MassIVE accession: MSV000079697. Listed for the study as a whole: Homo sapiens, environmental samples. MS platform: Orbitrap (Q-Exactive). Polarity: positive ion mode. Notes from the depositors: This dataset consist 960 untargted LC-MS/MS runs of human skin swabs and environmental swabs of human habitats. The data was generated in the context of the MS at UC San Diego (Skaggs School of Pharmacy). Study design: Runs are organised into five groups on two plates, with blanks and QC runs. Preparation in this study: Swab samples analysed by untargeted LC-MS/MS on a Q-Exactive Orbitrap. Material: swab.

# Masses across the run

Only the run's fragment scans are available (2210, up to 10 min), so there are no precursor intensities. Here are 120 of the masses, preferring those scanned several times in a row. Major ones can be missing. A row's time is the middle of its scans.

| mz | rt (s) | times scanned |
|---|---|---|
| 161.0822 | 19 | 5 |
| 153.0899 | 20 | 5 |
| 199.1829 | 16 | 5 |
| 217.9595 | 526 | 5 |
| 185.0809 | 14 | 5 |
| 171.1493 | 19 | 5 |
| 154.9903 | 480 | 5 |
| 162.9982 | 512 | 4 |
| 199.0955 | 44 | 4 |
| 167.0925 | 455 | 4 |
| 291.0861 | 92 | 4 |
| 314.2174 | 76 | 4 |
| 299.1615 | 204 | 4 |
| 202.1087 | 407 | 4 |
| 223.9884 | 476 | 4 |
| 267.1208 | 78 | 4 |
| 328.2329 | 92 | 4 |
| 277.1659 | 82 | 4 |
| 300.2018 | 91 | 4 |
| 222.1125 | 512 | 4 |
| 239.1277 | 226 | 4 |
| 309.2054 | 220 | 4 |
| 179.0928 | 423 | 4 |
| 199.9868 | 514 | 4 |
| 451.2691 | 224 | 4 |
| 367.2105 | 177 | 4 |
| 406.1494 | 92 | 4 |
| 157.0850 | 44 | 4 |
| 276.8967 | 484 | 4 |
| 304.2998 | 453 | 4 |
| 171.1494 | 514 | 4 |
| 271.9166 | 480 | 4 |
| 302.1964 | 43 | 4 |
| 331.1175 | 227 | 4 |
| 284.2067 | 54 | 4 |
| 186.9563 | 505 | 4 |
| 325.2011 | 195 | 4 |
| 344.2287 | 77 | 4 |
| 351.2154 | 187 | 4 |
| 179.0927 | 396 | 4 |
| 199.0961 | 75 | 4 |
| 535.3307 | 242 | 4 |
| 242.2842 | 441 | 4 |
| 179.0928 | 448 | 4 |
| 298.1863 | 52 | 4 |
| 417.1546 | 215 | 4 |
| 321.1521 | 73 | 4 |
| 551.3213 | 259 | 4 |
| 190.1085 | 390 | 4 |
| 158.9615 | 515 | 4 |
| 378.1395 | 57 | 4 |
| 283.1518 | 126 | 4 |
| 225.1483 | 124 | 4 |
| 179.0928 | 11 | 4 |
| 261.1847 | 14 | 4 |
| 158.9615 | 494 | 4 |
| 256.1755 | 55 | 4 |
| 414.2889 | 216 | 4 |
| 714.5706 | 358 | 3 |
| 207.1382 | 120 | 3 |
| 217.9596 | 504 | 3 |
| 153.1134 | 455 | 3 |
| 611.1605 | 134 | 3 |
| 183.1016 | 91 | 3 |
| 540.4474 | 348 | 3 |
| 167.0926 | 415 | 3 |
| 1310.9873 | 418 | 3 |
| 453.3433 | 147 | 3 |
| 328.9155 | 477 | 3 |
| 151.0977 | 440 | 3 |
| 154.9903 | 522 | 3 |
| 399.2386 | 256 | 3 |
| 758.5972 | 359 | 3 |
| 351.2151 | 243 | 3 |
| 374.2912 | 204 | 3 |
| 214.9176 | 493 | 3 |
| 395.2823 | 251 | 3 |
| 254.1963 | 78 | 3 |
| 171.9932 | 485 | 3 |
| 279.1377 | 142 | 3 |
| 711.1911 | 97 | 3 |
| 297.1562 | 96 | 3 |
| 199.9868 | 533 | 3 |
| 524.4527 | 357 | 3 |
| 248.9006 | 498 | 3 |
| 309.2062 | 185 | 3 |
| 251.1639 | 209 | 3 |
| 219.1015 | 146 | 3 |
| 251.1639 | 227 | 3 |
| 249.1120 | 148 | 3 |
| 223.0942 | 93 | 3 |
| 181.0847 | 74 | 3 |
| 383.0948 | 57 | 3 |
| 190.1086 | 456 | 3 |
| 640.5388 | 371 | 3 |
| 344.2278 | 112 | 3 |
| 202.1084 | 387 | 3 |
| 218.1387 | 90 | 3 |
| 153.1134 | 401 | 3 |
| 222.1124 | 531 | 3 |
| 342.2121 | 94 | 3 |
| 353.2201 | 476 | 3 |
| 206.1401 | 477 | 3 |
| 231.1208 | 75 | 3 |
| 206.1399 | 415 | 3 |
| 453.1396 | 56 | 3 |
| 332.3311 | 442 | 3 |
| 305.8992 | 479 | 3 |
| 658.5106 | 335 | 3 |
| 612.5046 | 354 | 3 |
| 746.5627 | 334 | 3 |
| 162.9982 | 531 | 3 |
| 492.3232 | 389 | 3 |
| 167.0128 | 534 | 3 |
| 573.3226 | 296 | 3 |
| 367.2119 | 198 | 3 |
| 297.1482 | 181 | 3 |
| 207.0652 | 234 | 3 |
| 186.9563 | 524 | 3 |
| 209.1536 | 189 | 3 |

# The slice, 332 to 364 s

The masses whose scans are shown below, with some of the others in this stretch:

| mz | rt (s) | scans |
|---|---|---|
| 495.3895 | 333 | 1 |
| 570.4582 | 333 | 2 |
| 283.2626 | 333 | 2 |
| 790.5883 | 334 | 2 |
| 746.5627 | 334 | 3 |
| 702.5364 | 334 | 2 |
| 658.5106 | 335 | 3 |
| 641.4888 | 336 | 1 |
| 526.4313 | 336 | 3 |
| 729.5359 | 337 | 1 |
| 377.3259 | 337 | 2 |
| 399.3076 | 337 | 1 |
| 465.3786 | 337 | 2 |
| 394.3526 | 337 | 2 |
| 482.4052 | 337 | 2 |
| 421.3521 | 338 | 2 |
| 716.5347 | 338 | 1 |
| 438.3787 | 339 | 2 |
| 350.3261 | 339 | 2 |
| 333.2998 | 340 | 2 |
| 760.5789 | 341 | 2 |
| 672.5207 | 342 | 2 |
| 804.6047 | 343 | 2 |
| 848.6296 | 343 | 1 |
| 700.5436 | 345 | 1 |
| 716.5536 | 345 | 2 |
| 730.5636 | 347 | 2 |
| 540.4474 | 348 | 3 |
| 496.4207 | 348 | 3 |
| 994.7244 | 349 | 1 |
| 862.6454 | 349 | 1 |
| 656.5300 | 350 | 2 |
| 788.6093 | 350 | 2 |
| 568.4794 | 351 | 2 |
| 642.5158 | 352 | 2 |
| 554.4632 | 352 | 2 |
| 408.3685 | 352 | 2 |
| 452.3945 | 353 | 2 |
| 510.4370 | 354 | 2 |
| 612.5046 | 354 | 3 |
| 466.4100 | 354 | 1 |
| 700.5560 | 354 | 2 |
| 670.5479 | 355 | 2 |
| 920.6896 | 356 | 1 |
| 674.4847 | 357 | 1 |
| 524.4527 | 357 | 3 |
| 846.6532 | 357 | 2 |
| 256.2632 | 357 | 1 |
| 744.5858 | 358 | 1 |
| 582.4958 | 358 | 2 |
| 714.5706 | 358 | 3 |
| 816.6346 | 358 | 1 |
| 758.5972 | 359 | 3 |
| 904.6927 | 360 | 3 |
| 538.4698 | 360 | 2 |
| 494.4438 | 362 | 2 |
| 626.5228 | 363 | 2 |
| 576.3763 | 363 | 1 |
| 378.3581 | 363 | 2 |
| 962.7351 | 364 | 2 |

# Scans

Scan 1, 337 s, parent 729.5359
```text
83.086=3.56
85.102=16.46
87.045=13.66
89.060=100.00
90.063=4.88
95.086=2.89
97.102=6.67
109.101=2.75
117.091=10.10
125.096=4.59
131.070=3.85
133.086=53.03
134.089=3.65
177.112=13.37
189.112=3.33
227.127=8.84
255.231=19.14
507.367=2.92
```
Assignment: Tentative composition C37H77O13+. A better scan would help confirm this.
Peak formulas, by exact mass:
  m/z 255.231 C16H31O2+
  m/z 227.127 C12H19O4+
  m/z 177.112 C8H17O4+
  m/z 133.086 C6H13O3+
  m/z 125.096 C8H13O+
  m/z 117.091 C6H13O2+
  m/z 97.102 C7H13+
  m/z 89.060 C4H9O2+
  m/z 87.045 C4H7O2+
  m/z 85.102 C6H13+

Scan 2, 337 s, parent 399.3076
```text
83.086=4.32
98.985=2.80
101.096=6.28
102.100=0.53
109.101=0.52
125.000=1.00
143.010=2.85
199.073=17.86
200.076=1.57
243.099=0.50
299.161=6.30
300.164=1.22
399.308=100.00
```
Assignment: Tentative composition C21H44NaO5+. A better scan would help confirm this.

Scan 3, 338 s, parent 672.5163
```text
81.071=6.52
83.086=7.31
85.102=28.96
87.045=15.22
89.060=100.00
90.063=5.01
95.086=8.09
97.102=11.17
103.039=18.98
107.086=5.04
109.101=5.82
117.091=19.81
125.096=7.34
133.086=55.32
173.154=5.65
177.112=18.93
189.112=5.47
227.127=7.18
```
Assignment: Low-mass fragments fit 173.154 C10H21O2+, 133.086 C6H13O3+, 125.096 C8H13O+, 117.091 C6H13O2+, 109.101 C8H13+, 107.086 C8H11+, 103.039 C4H7O3+, 97.102 C7H13+, 95.086 C7H11+, 89.060 C4H9O2+, 87.045 C4H7O2+, 85.102 C6H13+, 83.086 C6H11+, 81.071 C6H9+. No formula scored well. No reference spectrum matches.

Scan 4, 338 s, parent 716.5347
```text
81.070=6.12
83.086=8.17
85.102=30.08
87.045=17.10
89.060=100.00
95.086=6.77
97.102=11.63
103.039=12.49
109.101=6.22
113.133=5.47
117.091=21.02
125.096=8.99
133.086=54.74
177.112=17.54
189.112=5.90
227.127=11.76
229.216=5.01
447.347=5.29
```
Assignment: Low-mass fragments fit 133.086 C6H13O3+, 125.096 C8H13O+, 117.091 C6H13O2+, 113.133 C8H17+, 109.101 C8H13+, 103.039 C4H7O3+, 97.102 C7H13+, 95.086 C7H11+, 89.060 C4H9O2+, 87.045 C4H7O2+, 85.102 C6H13+, 83.086 C6H11+, 81.070 C6H9+. No formula scored well. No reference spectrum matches.

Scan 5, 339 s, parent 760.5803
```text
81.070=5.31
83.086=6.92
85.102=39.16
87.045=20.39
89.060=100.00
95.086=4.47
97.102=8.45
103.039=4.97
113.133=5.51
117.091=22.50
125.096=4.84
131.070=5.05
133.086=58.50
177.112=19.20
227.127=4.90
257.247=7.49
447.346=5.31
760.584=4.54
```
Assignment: Ion C38H82NO13+, likely [M+NH4]+ of C38H78O13; structure open. A better scan would help confirm this.
Peak formulas, by exact mass:
  m/z 760.584 precursor
  m/z 257.247 C16H33O2+
  m/z 227.127 C12H19O4+
  m/z 177.112 C8H17O4+
  m/z 133.086 C6H13O3+
  m/z 131.070 C6H11O3+
  m/z 125.096 C8H13O+
  m/z 117.091 C6H13O2+
  m/z 113.133 C8H17+
  m/z 103.039 C4H7O3+
  m/z 97.102 C7H13+
  m/z 95.086 C7H11+
  m/z 89.060 C4H9O2+
  m/z 87.045 C4H7O2+
  m/z 85.102 C6H13+
  m/z 83.086 C6H11+
  m/z 81.070 C6H9+
Candidates for C38H78O13 [M+NH4]+, with the chance of each:
  CCCCCCCCCCCCCCOCCOCCOCCOCCOCCOCCOCCOCCOCCOCCOCCOCCO (0.28)
  other (0.72)

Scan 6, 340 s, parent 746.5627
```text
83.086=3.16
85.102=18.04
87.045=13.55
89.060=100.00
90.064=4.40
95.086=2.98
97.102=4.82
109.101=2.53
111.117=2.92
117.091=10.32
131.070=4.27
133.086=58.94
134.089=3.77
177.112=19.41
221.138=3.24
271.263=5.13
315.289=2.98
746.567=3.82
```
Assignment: Tentatively CCCCCCCCCCCCCOCCOCCOCCOCCOCCOCCOCCOCCOCCOCCOCCOCCO or a related isomer (C37H76O13, [M+NH4]+).
Peak formulas, by exact mass:
  m/z 746.567 precursor
  m/z 271.263 C17H35O2+
  m/z 177.112 C8H17O4+
  m/z 133.086 C6H13O3+
  m/z 131.070 C6H11O3+
  m/z 117.091 C6H13O2+
  m/z 97.102 C7H13+
  m/z 89.060 C4H9O2+
  m/z 87.045 C4H7O2+
  m/z 85.102 C6H13+
Candidates for C37H76O13 [M+NH4]+, with the chance of each:
  CCCCCCCCCCCCCOCCOCCOCCOCCOCCOCCOCCOCCOCCOCCOCCOCCO (0.37)
  CC(C)CCCCCCCCCCOCCOCCOCCOCCOCCOCCOCCOCCOCCOCCOCCOCCO (0.04)
  other (0.59)

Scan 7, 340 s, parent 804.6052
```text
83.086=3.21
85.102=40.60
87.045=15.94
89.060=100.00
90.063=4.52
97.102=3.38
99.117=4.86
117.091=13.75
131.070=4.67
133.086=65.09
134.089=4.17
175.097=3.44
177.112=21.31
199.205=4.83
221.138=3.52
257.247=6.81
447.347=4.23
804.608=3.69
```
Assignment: Ion C40H86NO14+, likely [M+NH4]+ of C40H82O14; structure open.
Peak formulas, by exact mass:
  m/z 804.608 precursor
  m/z 257.247 C16H33O2+
  m/z 199.205 C13H27O+
  m/z 177.112 C8H17O4+
  m/z 133.086 C6H13O3+
  m/z 131.070 C6H11O3+
  m/z 117.091 C6H13O2+
  m/z 99.117 C7H15+
  m/z 89.060 C4H9O2+
  m/z 87.045 C4H7O2+
  m/z 85.102 C6H13+
Candidates for C40H82O14 [M+NH4]+, with the chance of each:
  CCCCCCCCCCOCC(C)OCC(C)OCC(C)OCC(C)OCCOCCOCCOCCOCCOCCOCCOCCOCCO (in silico) (0.22)
  other (0.78)

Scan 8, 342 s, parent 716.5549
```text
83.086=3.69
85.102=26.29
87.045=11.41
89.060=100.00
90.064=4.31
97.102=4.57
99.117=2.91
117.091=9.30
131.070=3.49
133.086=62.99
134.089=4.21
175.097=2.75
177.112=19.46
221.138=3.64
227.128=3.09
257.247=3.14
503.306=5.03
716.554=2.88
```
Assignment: Tentatively CCCCCCCCCCCCCCOCCOCCOCCOCCOCCOCCOCCOCCOCCOCCOCCO or a related isomer (C36H74O12, [M+NH4]+). Likely class: Organooxygen compounds.
Peak formulas, by exact mass:
  m/z 716.554 precursor
  m/z 503.306 C22H47O12+
  m/z 177.112 C8H17O4+
  m/z 133.086 C6H13O3+
  m/z 117.091 C6H13O2+
  m/z 97.102 C7H13+
  m/z 89.060 C4H9O2+
  m/z 87.045 C4H7O2+
  m/z 85.102 C6H13+

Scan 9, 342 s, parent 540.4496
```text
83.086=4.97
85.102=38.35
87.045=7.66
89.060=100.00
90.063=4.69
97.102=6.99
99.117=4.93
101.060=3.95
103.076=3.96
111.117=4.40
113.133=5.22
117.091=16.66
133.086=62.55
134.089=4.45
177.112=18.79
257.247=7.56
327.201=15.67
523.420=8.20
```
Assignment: Tentatively CCCCCCCCCCCCCCOCCOCCOCCOCCOCCOCCOCCO or a related isomer (C28H58O8, [M+NH4]+). Likely class: Organooxygen compounds.
Peak formulas, by exact mass:
  m/z 523.420 C28H59O8+
  m/z 327.201 C14H31O8+
  m/z 257.247 C16H33O2+
  m/z 117.091 C6H13O2+
  m/z 113.133 C8H17+
  m/z 111.117 C8H15+
  m/z 99.117 C7H15+
  m/z 97.102 C7H13+
  m/z 87.045 C4H7O2+
  m/z 85.102 C6H13+
  m/z 83.086 C6H11+

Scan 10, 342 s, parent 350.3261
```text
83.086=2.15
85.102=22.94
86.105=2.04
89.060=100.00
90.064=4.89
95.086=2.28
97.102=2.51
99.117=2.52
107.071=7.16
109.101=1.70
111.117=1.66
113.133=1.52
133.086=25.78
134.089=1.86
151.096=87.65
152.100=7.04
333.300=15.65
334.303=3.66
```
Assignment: Tentatively 2-[2-(2-tridecoxyethoxy)ethoxy]ethanol, CCCCCCCCCCCCCOCCOCCOCCO or a related isomer (C19H40O4, [M+NH4]+).
Peak formulas, by exact mass:
  m/z 333.300 C19H41O4+
  m/z 151.096 C6H15O4+
  m/z 107.071 C4H11O3+
  m/z 85.102 C6H13+

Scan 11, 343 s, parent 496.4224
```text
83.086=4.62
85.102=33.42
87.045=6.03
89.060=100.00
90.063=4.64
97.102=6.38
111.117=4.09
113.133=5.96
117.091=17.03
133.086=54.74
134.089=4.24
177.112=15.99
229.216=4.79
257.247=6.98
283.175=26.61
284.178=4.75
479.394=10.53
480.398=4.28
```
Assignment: Ion C26H58NO7+, likely [M+NH4]+ of C26H54O7; structure open. A better scan would help confirm this.
Peak formulas, by exact mass:
  m/z 479.394 C26H55O7+
  m/z 283.175 C12H27O7+
  m/z 257.247 C16H33O2+
  m/z 229.216 C14H29O2+
  m/z 117.091 C6H13O2+
  m/z 113.133 C8H17+
  m/z 111.117 C8H15+
  m/z 97.102 C7H13+
  m/z 87.045 C4H7O2+
  m/z 85.102 C6H13+
  m/z 83.086 C6H11+
Candidates for C26H54O7 [M+NH4]+, with the chance of each:
  3,6,9,12,15,18-Hexaoxadotriacontan-1-ol, CCCCCCCCCCCCCCOCCOCCOCCOCCOCCOCCO (0.25)
  CCCCCCCCCCCCC(C)OCCOCCOCCOCCOCCOCCO (in silico) (0.05)
  other (0.70)

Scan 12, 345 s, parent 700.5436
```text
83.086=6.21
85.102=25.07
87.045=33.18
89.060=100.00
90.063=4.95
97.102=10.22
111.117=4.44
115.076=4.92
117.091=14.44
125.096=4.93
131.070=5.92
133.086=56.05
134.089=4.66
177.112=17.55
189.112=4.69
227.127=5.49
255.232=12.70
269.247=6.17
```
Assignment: Low-mass fragments fit 133.086 C6H13O3+, 131.070 C6H11O3+, 117.091 C6H13O2+, 97.102 C7H13+, 89.060 C4H9O2+, 87.045 C4H7O2+, 85.102 C6H13+, 83.086 C6H11+. No formula scored well. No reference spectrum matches.

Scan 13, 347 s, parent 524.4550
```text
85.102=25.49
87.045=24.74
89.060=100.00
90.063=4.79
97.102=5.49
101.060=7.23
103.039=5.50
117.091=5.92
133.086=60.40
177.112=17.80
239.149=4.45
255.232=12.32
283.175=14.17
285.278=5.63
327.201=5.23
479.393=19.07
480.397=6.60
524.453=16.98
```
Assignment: Ion C28H62NO7+, likely [M+NH4]+ of C28H58O7; structure open.
Peak formulas, by exact mass:
  m/z 524.453 precursor
  m/z 479.393 C26H55O7+
  m/z 285.278 C18H37O2+
  m/z 283.175 C12H27O7+
  m/z 255.232 C16H31O2+
  m/z 239.149 C10H23O6+
  m/z 117.091 C6H13O2+
  m/z 103.039 C4H7O3+
  m/z 101.060 C5H9O2+
  m/z 97.102 C7H13+
  m/z 87.045 C4H7O2+
  m/z 85.102 C6H13+
Candidates for C28H58O7 [M+NH4]+, with the chance of each:
  CCCCCCCCCCCCCCCCOCCOCCOCCOCCOCCOCCO (0.50)
  other (0.50)

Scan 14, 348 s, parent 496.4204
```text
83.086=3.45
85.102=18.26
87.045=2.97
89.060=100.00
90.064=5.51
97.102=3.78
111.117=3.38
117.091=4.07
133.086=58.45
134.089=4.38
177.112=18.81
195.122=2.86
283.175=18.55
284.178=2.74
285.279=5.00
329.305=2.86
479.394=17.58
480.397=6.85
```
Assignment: Ion C26H58NO7+, likely [M+NH4]+ of C26H54O7; structure open.
Peak formulas, by exact mass:
  m/z 479.394 C26H55O7+
  m/z 283.175 C12H27O7+
  m/z 117.091 C6H13O2+
  m/z 85.102 C6H13+

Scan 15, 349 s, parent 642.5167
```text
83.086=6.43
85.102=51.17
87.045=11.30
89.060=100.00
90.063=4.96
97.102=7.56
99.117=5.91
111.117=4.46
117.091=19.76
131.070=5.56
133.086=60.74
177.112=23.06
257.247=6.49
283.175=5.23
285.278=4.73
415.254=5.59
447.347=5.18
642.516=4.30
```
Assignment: Tentatively CCCCCCCCCCCCCCCOCCOCCOCCOCCOCCOCCOCCOCCOCCO or a related isomer (C33H68O10, [M+NH4]+).
Peak formulas, by exact mass:
  m/z 642.516 precursor
  m/z 415.254 C18H39O10+
  m/z 285.278 C18H37O2+
  m/z 283.175 C12H27O7+
  m/z 257.247 C16H33O2+
  m/z 177.112 C8H17O4+
  m/z 133.086 C6H13O3+
  m/z 131.070 C6H11O3+
  m/z 117.091 C6H13O2+
  m/z 111.117 C8H15+
  m/z 99.117 C7H15+
  m/z 97.102 C7H13+
  m/z 89.060 C4H9O2+
  m/z 87.045 C4H7O2+
  m/z 85.102 C6H13+
  m/z 83.086 C6H11+

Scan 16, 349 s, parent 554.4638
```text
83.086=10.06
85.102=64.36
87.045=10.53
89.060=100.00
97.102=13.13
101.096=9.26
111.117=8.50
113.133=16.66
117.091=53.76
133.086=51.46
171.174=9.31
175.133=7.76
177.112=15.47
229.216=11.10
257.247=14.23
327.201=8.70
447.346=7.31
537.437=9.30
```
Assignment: Tentatively CCCCCCCCCCCCCCCOCCOCCOCCOCCOCCOCCOCCO or a related isomer (C29H60O8, [M+NH4]+).
Peak formulas, by exact mass:
  m/z 537.437 C29H61O8+
  m/z 327.201 C14H31O8+
  m/z 257.247 C16H33O2+
  m/z 229.216 C14H29O2+
  m/z 175.133 C9H19O3+
  m/z 171.174 C11H23O+
  m/z 117.091 C6H13O2+
  m/z 113.133 C8H17+
  m/z 111.117 C8H15+
  m/z 101.096 C6H13O+
  m/z 97.102 C7H13+
  m/z 87.045 C4H7O2+
  m/z 85.102 C6H13+
  m/z 83.086 C6H11+

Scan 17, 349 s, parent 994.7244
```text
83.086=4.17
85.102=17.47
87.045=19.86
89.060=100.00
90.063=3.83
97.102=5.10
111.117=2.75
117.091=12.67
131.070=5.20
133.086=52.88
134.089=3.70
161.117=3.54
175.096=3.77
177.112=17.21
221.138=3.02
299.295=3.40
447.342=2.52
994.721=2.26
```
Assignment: Ion C49H104NO18+, likely [M+NH4]+ of C49H100O18; structure open.
Peak formulas, by exact mass:
  m/z 994.721 precursor
  m/z 177.112 C8H17O4+
  m/z 133.086 C6H13O3+
  m/z 131.070 C6H11O3+
  m/z 117.091 C6H13O2+
  m/z 97.102 C7H13+
  m/z 89.060 C4H9O2+
  m/z 87.045 C4H7O2+
  m/z 85.102 C6H13+
  m/z 83.086 C6H11+
Candidates for C49H100O18 [M+NH4]+, with the chance of each:
  CCCCCCCCCCCCCCCOCCOCCOCCOCCOCCOCCOCCOCCOCCOCCOCCOCCOCCOCCOCCOCCOCCO (0.44)
  other (0.56)

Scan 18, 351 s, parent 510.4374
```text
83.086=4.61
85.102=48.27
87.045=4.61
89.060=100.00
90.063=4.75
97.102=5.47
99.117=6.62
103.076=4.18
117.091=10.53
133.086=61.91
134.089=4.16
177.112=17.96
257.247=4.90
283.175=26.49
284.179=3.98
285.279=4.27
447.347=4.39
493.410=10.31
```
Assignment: Tentatively CCCCCCCCCCCCCCCOCCOCCOCCOCCOCCOCCO or a related isomer (C27H56O7, [M+NH4]+).
Peak formulas, by exact mass:
  m/z 493.410 C27H57O7+
  m/z 283.175 C12H27O7+
  m/z 257.247 C16H33O2+
  m/z 117.091 C6H13O2+
  m/z 103.076 C5H11O2+
  m/z 99.117 C7H15+
  m/z 97.102 C7H13+
  m/z 87.045 C4H7O2+
  m/z 85.102 C6H13+
  m/z 83.086 C6H11+

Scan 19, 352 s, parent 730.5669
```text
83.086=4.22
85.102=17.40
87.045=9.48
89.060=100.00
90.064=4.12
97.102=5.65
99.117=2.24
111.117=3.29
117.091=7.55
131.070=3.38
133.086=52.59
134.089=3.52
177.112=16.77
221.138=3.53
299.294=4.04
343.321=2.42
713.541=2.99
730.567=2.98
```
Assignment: Tentatively CCCCCCCCCCCCCCCOCCOCCOCCOCCOCCOCCOCCOCCOCCOCCOCCO or a related isomer (C37H76O12, [M+NH4]+).
Peak formulas, by exact mass:
  m/z 730.567 precursor
  m/z 299.294 C19H39O2+
  m/z 177.112 C8H17O4+
  m/z 133.086 C6H13O3+
  m/z 117.091 C6H13O2+
  m/z 97.102 C7H13+
  m/z 89.060 C4H9O2+
  m/z 87.045 C4H7O2+
  m/z 85.102 C6H13+
  m/z 83.086 C6H11+
Candidates for C37H76O12 [M+NH4]+, with the chance of each:
  CCCCCCCCCCCCCCCOCCOCCOCCOCCOCCOCCOCCOCCOCCOCCOCCO (0.41)
  other (0.59)

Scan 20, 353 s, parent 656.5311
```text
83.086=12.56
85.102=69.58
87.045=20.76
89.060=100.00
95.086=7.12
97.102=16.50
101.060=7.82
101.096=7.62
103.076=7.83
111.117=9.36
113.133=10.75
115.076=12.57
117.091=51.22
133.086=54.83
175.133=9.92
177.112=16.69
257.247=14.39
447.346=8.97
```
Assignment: Ion C34H74NO10+, likely [M+NH4]+ of C34H70O10; structure open. Likely class: Organooxygen compounds. A better scan would help confirm this.
Peak formulas, by exact mass:
  m/z 257.247 C16H33O2+
  m/z 175.133 C9H19O3+
  m/z 117.091 C6H13O2+
  m/z 115.076 C6H11O2+
  m/z 113.133 C8H17+
  m/z 111.117 C8H15+
  m/z 103.076 C5H11O2+
  m/z 101.096 C6H13O+
  m/z 101.060 C5H9O2+
  m/z 97.102 C7H13+
  m/z 95.086 C7H11+
  m/z 87.045 C4H7O2+
  m/z 85.102 C6H13+
  m/z 83.086 C6H11+
Candidates for C34H70O10 [M+NH4]+, with the chance of each:
  CCCCCCCCCCCCCCCCOCCOCCOCCOCCOCCOCCOCCOCCOCCO (0.37)
  other (0.63)

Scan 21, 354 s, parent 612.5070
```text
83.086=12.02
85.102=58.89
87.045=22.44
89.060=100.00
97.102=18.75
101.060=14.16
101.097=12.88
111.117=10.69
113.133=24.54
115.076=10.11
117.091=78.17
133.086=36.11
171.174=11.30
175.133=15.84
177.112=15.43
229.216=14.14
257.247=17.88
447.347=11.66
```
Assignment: Ion C32H70NO9+, likely [M+NH4]+ of C32H66O9; structure open.
Peak formulas, by exact mass:
  m/z 257.247 C16H33O2+
  m/z 229.216 C14H29O2+
  m/z 175.133 C9H19O3+
  m/z 171.174 C11H23O+
  m/z 117.091 C6H13O2+
  m/z 115.076 C6H11O2+
  m/z 113.133 C8H17+
  m/z 111.117 C8H15+
  m/z 101.097 C6H13O+
  m/z 101.060 C5H9O2+
  m/z 97.102 C7H13+
  m/z 87.045 C4H7O2+
  m/z 85.102 C6H13+
  m/z 83.086 C6H11+
Candidates for C32H66O9 [M+NH4]+, with the chance of each:
  CCCCCCCCCCCCOCC(C)OCC(C)OCC(C)OCC(C)OCCOCCOCCOCCO (0.05)
  CCCCCCCCCCCCCCCCOCCOCCOCCOCCOCCOCCOCCOCCO (0.04)
  CCCCCCCCCCCOCC(C)OCC(C)OCC(C)OCC(C)OCC(C)OCCOCCOCCO (in silico) (0.03)
  other (0.88)

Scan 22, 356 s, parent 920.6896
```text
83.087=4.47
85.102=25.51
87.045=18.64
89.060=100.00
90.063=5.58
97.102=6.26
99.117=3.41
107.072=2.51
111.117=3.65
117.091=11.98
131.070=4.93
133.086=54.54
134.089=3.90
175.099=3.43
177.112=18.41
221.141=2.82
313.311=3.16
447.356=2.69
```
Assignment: Tentatively CCCCCCCCCCCCCCCCOCCOCCOCCOCCOCCOCCOCCOCCOCCOCCOCCOCCOCCOCCOCCO or a related isomer (C46H94O16, [M+NH4]+). Likely class: Organooxygen compounds.
Peak formulas, by exact mass:
  m/z 177.112 C8H17O4+
  m/z 133.086 C6H13O3+
  m/z 131.070 C6H11O3+
  m/z 117.091 C6H13O2+
  m/z 97.102 C7H13+
  m/z 89.060 C4H9O2+
  m/z 87.045 C4H7O2+
  m/z 85.102 C6H13+
Candidates for C46H94O16 [M+NH4]+, with the chance of each:
  CCCCCCCCCCCCCCCCOCCOCCOCCOCCOCCOCCOCCOCCOCCOCCOCCOCCOCCOCCOCCO (0.37)
  other (0.63)

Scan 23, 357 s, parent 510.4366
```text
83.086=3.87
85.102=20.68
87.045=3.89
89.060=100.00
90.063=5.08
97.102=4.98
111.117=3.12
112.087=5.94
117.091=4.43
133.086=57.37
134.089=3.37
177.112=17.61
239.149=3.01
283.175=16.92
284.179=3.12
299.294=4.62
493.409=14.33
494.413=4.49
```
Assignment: Tentatively CCCCCCCCCCCCCCCOCCOCCOCCOCCOCCOCCO or a related isomer (C27H56O7, [M+NH4]+).
Peak formulas, by exact mass:
  m/z 493.409 C27H57O7+
  m/z 283.175 C12H27O7+
  m/z 117.091 C6H13O2+
  m/z 97.102 C7H13+
  m/z 85.102 C6H13+

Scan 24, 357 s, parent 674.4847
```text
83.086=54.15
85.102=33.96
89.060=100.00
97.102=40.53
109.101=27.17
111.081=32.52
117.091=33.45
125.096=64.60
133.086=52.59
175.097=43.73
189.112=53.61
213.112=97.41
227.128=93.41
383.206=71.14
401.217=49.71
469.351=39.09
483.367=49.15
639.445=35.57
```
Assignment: Tentative composition C36H68NO10+.
Peak formulas, by exact mass:
  m/z 639.445 C36H63O9+
  m/z 483.367 C28H51O6+
  m/z 469.351 C27H49O6+
  m/z 401.217 C20H33O8+
  m/z 227.128 C12H19O4+
  m/z 213.112 C11H17O4+
  m/z 189.112 C9H17O4+
  m/z 175.097 C8H15O4+
  m/z 125.096 C8H13O+
  m/z 117.091 C6H13O2+
  m/z 111.081 C7H11O+
  m/z 109.101 C8H13+
  m/z 97.102 C7H13+
  m/z 85.102 C6H13+
  m/z 83.086 C6H11+

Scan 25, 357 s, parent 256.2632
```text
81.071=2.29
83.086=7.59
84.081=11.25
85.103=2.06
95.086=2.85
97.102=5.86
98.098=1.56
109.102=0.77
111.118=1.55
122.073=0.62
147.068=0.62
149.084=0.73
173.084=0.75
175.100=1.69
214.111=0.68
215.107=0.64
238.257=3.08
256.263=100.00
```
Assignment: Ion formula C16H34NO+; adduct and structure open. A better scan would help confirm this.
Peak formulas, by exact mass:
  m/z 256.263 precursor
  m/z 97.102 C7H13+
  m/z 95.086 C7H11+
  m/z 84.081 C5H10N+
  m/z 83.086 C6H11+

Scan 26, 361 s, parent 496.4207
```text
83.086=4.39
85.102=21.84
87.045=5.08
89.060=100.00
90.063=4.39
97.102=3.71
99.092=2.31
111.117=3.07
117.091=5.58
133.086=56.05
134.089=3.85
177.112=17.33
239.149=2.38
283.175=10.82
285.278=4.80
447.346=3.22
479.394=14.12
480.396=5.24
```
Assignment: Tentatively 3,6,9,12,15,18-Hexaoxadotriacontan-1-ol, CCCCCCCCCCCCCCOCCOCCOCCOCCOCCOCCO or a related isomer (C26H54O7, [M+NH4]+).
Peak formulas, by exact mass:
  m/z 479.394 C26H55O7+
  m/z 283.175 C12H27O7+
  m/z 117.091 C6H13O2+
  m/z 87.045 C4H7O2+
  m/z 85.102 C6H13+
  m/z 83.086 C6H11+

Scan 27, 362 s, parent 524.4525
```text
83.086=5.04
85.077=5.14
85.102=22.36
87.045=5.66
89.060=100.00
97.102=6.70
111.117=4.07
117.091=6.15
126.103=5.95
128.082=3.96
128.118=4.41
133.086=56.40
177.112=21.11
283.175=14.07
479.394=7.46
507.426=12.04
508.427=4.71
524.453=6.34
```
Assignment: Tentatively CCCCCCCCCCCCCCCCOCCOCCOCCOCCOCCOCCO or a related isomer (C28H58O7, [M+NH4]+).
Peak formulas, by exact mass:
  m/z 524.453 precursor
  m/z 507.426 C28H59O7+
  m/z 479.394 C26H55O7+
  m/z 283.175 C12H27O7+
  m/z 117.091 C6H13O2+
  m/z 111.117 C8H15+
  m/z 97.102 C7H13+
  m/z 87.045 C4H7O2+
  m/z 85.102 C6H13+
  m/z 83.086 C6H11+

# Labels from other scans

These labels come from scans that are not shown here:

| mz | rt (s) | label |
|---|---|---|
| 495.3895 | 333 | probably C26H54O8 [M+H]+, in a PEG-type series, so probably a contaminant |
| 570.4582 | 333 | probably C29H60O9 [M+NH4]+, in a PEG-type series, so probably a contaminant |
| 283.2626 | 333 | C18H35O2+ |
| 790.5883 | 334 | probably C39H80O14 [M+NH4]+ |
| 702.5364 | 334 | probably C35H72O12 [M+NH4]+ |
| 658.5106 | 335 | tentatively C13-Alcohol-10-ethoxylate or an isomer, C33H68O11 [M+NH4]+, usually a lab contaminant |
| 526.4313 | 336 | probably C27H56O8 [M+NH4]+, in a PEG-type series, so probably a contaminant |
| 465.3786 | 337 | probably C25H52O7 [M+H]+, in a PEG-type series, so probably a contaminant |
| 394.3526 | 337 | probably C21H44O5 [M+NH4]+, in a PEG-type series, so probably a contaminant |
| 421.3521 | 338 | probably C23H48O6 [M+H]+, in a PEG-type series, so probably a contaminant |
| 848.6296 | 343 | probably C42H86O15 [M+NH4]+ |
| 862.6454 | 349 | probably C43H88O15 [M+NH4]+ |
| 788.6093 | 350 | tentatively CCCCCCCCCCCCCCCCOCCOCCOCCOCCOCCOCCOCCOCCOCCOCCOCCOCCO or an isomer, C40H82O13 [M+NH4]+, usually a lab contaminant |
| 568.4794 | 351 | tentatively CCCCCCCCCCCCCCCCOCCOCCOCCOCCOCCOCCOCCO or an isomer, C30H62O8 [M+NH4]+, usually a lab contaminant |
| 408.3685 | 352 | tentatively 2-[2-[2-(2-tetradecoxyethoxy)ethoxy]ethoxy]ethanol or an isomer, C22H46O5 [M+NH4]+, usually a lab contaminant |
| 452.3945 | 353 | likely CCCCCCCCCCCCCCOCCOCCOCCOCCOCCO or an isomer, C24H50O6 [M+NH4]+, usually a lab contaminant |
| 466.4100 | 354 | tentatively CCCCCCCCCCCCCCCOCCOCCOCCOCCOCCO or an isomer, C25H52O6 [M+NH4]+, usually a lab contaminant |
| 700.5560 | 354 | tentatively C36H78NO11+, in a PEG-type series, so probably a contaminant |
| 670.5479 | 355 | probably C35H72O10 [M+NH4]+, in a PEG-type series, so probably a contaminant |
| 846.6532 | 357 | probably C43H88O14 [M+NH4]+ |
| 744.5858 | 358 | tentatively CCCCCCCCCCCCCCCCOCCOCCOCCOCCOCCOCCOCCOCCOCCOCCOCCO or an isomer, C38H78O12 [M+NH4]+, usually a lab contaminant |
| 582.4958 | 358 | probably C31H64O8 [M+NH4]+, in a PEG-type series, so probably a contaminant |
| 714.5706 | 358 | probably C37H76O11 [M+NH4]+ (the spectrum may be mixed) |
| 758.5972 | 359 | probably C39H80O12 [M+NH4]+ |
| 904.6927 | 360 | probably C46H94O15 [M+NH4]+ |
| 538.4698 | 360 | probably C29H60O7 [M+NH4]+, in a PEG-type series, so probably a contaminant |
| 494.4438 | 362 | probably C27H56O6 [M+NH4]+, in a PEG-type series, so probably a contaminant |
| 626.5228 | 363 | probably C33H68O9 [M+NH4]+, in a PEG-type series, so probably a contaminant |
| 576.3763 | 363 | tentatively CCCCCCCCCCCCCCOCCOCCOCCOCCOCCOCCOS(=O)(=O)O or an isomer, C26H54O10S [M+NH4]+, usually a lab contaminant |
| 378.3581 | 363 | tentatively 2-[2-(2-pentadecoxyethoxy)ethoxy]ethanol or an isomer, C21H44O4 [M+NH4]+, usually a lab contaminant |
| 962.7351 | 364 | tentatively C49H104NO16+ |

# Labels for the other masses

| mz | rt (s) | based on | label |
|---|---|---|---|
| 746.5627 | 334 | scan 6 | tentatively CCCCCCCCCCCCCOCCOCCOCCOCCOCCOCCOCCOCCOCCOCCOCCOCCO or an isomer, C37H76O13 [M+NH4]+, usually a lab contaminant |
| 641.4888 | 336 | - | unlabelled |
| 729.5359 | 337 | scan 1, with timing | probably [M+H]+ of the molecule that gives 746.5627 (C37H76O13), usually a lab contaminant |
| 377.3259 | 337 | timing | probably [M+H]+ of the molecule that gives 394.3526 (C21H44O5), in a PEG-type series, so probably a contaminant |
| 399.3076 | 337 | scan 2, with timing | probably [M+Na]+ of the molecule that gives 394.3526 (C21H44O5), in a PEG-type series, so probably a contaminant |
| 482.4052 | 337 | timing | probably [M+NH4]+ of the molecule that gives 465.3786 (C25H52O7), in a PEG-type series, so probably a contaminant |
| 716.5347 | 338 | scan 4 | unlabelled |
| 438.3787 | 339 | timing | probably [M+NH4]+ of the molecule that gives 421.3521 (C23H48O6), in a PEG-type series, so probably a contaminant |
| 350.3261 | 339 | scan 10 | tentatively 2-[2-(2-tridecoxyethoxy)ethoxy]ethanol or an isomer, C19H40O4 [M+NH4]+, usually a lab contaminant |
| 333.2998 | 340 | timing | probably [M+H]+ of the molecule that gives 350.3261 (tentatively 2-[2-(2-tridecoxyethoxy)ethoxy]ethanol or an isomer), usually a lab contaminant |
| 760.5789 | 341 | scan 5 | probably C38H78O13 [M+NH4]+ |
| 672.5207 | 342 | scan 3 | unlabelled |
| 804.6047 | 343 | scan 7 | probably C40H82O14 [M+NH4]+ |
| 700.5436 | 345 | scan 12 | unlabelled |
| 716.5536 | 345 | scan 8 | tentatively CCCCCCCCCCCCCCOCCOCCOCCOCCOCCOCCOCCOCCOCCOCCOCCO or an isomer, C36H74O12 [M+NH4]+, usually a lab contaminant |
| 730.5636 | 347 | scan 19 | tentatively CCCCCCCCCCCCCCCOCCOCCOCCOCCOCCOCCOCCOCCOCCOCCOCCO or an isomer, C37H76O12 [M+NH4]+, usually a lab contaminant |
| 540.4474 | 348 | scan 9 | tentatively CCCCCCCCCCCCCCOCCOCCOCCOCCOCCOCCOCCO or an isomer, C28H58O8 [M+NH4]+, usually a lab contaminant |
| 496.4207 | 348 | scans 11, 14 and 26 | tentatively 3,6,9,12,15,18-Hexaoxadotriacontan-1-ol or an isomer, C26H54O7 [M+NH4]+, usually a lab contaminant |
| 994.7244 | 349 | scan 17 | probably C49H100O18 [M+NH4]+ |
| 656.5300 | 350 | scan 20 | probably C34H70O10 [M+NH4]+, in a PEG-type series, so probably a contaminant |
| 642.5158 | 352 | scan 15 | tentatively CCCCCCCCCCCCCCCOCCOCCOCCOCCOCCOCCOCCOCCOCCO or an isomer, C33H68O10 [M+NH4]+, usually a lab contaminant |
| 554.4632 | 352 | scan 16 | tentatively CCCCCCCCCCCCCCCOCCOCCOCCOCCOCCOCCOCCO or an isomer, C29H60O8 [M+NH4]+, usually a lab contaminant |
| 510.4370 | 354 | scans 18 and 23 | tentatively CCCCCCCCCCCCCCCOCCOCCOCCOCCOCCOCCO or an isomer, C27H56O7 [M+NH4]+, usually a lab contaminant |
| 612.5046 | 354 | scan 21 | probably C32H66O9 [M+NH4]+, in a PEG-type series, so probably a contaminant |
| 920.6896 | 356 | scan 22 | tentatively CCCCCCCCCCCCCCCCOCCOCCOCCOCCOCCOCCOCCOCCOCCOCCOCCOCCOCCOCCOCCO or an isomer, C46H94O16 [M+NH4]+, usually a lab contaminant |
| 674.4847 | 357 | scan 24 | tentatively C36H68NO10+ |
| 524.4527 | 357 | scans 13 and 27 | tentatively CCCCCCCCCCCCCCCCOCCOCCOCCOCCOCCOCCO or an isomer, C28H58O7 [M+NH4]+, usually a lab contaminant |
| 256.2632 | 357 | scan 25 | probably C16H34NO+ |
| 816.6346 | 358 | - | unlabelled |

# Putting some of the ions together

- At 334 s, 2 masses probably come from one molecule, tentatively CCCCCCCCCCCCCOCCOCCOCCOCCOCCOCCOCCOCCOCCOCCOCCOCCO or an isomer (C37H76O13), usually a lab contaminant: 746.5627 [M+NH4]+ and 729.5359 [M+H]+.
- At 337 s, 2 masses probably come from one molecule, C25H52O7, in a PEG-type series, so probably a contaminant: 465.3786 [M+H]+ and 482.4052 [M+NH4]+.
- At 337 s, 3 masses probably come from one molecule, C21H44O5, in a PEG-type series, so probably a contaminant: 394.3526 [M+NH4]+, 377.3259 [M+H]+ and 399.3076 [M+Na]+.
- At 338 s, 2 masses probably come from one molecule, C23H48O6, in a PEG-type series, so probably a contaminant: 421.3521 [M+H]+ and 438.3787 [M+NH4]+.
- At 339 s, 2 masses probably come from one molecule, tentatively 2-[2-(2-tridecoxyethoxy)ethoxy]ethanol or an isomer (C19H40O4), usually a lab contaminant: 350.3261 [M+NH4]+ and 333.2998 [M+H]+.